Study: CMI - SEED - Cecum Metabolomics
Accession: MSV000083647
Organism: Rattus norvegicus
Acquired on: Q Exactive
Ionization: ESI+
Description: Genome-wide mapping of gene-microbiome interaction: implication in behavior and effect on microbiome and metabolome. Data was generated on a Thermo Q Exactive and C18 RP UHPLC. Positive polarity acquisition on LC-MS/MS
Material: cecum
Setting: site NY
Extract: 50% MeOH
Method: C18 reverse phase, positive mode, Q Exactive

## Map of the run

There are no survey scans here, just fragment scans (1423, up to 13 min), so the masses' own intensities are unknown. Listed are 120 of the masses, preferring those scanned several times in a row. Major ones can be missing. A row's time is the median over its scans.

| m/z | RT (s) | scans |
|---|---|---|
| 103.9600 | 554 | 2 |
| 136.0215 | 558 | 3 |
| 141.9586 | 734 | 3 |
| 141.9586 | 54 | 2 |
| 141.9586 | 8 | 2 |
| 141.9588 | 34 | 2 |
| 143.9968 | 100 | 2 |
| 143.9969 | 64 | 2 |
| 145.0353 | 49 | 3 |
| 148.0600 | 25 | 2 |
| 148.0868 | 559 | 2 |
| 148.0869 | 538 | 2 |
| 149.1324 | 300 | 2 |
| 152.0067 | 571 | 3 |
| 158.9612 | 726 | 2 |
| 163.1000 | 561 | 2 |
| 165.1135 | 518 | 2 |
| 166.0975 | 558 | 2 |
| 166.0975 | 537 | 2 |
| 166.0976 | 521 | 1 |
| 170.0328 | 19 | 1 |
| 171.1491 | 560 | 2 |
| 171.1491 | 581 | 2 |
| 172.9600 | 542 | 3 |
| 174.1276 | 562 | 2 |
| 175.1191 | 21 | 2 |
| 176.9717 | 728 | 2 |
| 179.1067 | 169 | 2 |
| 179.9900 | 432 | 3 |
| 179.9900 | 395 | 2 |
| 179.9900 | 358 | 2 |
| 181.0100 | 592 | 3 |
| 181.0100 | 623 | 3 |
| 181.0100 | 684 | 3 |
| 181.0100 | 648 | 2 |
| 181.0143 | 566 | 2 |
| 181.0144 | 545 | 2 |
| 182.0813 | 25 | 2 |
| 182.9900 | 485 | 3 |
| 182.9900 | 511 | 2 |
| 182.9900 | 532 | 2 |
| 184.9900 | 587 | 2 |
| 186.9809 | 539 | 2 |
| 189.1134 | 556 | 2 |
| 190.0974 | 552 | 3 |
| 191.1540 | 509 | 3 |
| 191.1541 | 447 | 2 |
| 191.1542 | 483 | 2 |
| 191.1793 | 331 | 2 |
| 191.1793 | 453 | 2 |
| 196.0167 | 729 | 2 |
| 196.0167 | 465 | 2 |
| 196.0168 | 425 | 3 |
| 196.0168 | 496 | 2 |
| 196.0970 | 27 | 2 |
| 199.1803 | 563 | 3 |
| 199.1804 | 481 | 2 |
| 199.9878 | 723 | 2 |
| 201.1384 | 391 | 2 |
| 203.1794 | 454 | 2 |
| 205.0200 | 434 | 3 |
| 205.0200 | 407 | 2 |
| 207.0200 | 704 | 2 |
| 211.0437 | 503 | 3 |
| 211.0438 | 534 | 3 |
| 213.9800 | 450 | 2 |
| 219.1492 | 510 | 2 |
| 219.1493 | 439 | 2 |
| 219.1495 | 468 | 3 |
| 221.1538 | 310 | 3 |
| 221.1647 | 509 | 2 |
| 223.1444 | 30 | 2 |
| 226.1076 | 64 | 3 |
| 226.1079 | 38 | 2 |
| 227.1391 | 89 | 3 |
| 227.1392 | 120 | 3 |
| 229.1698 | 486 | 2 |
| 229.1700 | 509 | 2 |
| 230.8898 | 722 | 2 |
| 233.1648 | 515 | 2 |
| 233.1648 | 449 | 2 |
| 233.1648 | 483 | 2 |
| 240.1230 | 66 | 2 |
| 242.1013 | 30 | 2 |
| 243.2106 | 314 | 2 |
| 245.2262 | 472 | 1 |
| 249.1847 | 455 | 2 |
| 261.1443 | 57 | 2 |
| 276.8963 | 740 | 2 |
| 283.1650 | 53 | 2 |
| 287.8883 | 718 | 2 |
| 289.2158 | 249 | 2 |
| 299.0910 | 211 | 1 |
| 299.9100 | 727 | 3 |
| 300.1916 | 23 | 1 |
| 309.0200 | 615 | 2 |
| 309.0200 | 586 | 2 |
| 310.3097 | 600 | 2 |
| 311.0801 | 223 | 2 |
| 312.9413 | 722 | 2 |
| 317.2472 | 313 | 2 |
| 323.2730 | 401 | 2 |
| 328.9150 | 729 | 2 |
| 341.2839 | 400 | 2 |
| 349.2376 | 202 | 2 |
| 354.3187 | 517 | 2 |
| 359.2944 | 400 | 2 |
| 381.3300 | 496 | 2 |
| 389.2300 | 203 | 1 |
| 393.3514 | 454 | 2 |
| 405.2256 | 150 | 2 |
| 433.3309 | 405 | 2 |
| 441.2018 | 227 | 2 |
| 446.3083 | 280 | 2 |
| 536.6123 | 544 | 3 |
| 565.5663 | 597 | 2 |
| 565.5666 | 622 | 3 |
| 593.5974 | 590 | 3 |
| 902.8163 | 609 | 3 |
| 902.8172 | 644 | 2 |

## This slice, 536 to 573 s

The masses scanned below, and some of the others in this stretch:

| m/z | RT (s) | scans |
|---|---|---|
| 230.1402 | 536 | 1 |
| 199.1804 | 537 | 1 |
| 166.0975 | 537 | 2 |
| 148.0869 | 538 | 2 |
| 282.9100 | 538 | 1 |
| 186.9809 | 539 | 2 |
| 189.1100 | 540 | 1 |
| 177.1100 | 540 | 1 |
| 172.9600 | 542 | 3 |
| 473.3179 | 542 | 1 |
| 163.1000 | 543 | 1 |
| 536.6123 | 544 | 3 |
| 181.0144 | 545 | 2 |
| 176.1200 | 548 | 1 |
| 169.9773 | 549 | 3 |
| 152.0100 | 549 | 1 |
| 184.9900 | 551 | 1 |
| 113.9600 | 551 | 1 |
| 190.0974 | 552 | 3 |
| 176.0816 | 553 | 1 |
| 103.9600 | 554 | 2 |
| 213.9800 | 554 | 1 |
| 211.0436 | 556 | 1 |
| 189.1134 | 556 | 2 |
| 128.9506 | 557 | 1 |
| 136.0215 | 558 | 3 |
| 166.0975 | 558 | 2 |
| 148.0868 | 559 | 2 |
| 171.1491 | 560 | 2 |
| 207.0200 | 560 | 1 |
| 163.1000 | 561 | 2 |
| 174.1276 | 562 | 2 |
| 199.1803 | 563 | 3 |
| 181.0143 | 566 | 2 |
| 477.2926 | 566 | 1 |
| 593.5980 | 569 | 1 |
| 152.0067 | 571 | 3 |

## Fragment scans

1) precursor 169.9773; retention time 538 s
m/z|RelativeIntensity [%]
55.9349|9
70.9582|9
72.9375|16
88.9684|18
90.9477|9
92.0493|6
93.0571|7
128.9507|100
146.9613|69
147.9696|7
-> Likely inorganic or metal-containing ion.

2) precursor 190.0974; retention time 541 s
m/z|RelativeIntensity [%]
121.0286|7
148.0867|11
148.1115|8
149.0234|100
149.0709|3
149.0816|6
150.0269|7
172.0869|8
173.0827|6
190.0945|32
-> Ion C10H12N3O+, likely [M+H]+ of C10H11N3O; structure open.

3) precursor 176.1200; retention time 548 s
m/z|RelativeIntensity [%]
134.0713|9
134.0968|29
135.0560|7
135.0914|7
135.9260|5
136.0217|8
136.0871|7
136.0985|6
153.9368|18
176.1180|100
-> Ion C10H14N3+, likely [M+H]+ of C10H13N3; structure open.

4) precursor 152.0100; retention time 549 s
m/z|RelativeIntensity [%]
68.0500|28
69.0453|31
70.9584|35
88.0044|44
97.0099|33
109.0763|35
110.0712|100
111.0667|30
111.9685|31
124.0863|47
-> Fragments with one fitting formula: 68.0500 C4H6N+.

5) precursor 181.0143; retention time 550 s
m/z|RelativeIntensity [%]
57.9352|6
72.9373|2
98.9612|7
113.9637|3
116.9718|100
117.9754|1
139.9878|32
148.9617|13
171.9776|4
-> Likely inorganic or metal-containing ion.

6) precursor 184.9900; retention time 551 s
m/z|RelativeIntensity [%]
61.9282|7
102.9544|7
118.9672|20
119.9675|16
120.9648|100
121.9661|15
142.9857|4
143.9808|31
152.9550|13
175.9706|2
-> Likely inorganic or metal-containing ion.

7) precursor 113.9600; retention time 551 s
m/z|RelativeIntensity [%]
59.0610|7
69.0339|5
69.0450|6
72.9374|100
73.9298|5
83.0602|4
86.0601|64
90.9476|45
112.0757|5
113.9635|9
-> Likely inorganic or metal-containing ion.

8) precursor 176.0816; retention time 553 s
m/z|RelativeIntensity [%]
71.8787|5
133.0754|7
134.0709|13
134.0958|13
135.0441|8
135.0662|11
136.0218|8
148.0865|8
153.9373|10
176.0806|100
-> Ion formula C9H10N3O+; adduct and structure open. This scan alone may not settle the call.

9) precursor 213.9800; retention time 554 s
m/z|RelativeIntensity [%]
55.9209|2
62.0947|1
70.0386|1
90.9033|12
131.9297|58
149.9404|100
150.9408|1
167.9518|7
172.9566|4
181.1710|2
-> Likely inorganic or metal-containing ion.

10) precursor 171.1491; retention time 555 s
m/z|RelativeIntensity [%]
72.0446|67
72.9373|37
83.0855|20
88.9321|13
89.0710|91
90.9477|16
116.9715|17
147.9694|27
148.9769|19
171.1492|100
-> Tentatively 3-Cyclohexyl-1,1-dimethylurea, CN(C)C(=O)NC1CCCCC1 (C9H18N2O, [M+H]+).
Peak formulas, by exact mass: 72.0446 C3H6NO+ | 83.0855 C6H11+ | 89.0710 C3H9N2O+ | 171.1492 C9H19N2O+ (precursor)
Chance of each structure for C9H18N2O [M+H]+: 3-Cyclohexyl-1,1-dimethylurea, CN(C)C(=O)NC1CCCCC1: 0.58 | other: 0.42

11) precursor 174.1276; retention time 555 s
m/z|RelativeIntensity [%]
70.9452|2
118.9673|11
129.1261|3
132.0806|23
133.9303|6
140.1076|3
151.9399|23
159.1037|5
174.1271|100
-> Ion C12H16N+, likely [M+H]+ of C12H15N; structure open.

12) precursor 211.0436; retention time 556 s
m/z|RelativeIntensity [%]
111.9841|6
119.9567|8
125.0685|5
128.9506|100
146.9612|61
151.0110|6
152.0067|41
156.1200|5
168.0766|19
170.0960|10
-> Likely inorganic or metal-containing ion.

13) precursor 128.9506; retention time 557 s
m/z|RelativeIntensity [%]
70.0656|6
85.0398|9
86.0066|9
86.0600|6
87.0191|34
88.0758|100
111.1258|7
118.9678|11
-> Unknown.

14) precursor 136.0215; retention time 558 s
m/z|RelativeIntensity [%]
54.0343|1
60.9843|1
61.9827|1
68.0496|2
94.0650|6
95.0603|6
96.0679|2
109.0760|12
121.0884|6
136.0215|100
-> Best ion formula, uncertain: C7H6NS+.

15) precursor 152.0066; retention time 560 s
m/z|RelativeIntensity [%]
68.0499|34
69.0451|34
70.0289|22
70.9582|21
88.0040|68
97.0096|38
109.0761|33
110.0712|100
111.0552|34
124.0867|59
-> Unassigned.

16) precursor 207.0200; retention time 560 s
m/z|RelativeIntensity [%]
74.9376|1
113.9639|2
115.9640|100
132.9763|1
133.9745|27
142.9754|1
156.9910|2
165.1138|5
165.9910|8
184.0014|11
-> Likely inorganic or metal-containing ion. This scan alone may not settle the call.

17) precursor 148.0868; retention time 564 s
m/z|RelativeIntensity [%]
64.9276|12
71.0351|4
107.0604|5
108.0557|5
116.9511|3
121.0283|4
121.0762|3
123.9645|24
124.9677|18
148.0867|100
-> Ion C8H10N3+, likely [M+H]+ of C8H9N3; structure open.

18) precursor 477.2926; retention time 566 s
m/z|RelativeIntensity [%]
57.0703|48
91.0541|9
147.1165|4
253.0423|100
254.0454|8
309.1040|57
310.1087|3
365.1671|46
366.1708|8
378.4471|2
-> Best ion formula, uncertain: C28H43FO3P+.
Peak formulas, by exact mass: 57.0703 C4H9+ | 91.0541 C7H7+ | 147.1165 C11H15+ | 309.1040 C16H19FO3P+ | 365.1671 C20H27FO3P+
Chance of each structure for C28H42FO3P [M+H]+: CC(C)(C)c1ccc(OP(=O)(F)Oc2ccc(C(C)(C)C)cc2C(C)(C)C)c(C(C)(C)C)c1: 0.49 | other: 0.51

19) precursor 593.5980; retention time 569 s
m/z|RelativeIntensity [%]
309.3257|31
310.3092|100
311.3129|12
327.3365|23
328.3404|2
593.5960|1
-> Ion formula C38H77N2O2+; adduct and structure open.

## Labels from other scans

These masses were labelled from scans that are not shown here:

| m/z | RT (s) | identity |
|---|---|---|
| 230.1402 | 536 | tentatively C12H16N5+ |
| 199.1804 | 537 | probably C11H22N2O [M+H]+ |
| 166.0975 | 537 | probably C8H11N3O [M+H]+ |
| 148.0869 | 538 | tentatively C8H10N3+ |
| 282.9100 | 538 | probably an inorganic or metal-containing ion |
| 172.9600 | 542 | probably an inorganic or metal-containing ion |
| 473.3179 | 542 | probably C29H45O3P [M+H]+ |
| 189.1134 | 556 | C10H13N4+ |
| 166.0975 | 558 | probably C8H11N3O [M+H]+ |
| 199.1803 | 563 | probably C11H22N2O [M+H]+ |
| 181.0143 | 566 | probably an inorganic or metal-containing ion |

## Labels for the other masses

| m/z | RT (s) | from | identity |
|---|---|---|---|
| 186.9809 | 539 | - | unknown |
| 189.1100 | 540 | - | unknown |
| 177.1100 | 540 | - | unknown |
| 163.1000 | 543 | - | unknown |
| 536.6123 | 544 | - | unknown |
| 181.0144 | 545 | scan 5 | probably an inorganic or metal-containing ion |
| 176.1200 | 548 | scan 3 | probably C10H13N3 [M+H]+ |
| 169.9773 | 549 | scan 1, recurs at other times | probably an inorganic or metal-containing ion (perhaps background, or a peak's tail) |
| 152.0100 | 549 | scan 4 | unknown |
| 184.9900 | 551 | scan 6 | probably an inorganic or metal-containing ion |
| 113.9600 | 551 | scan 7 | probably an inorganic or metal-containing ion |
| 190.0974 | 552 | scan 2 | probably C10H11N3O [M+H]+ |
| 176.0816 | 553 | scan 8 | probably C9H10N3O+ |
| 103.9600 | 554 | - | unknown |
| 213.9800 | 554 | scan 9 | probably an inorganic or metal-containing ion |
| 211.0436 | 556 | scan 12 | probably an inorganic or metal-containing ion |
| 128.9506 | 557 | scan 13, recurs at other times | unknown (perhaps background, or a peak's tail) |
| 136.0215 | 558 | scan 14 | tentatively C7H6NS+ |
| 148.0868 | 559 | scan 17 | probably C8H9N3 [M+H]+ |
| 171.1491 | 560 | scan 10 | tentatively 3-Cyclohexyl-1,1-dimethylurea, C9H18N2O [M+H]+ |
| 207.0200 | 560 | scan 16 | probably an inorganic or metal-containing ion |
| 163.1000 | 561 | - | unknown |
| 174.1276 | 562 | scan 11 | probably C12H15N [M+H]+ |
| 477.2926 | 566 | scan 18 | tentatively C28H43FO3P+ |
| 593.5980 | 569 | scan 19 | probably C38H77N2O2+ |
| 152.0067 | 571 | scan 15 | unknown |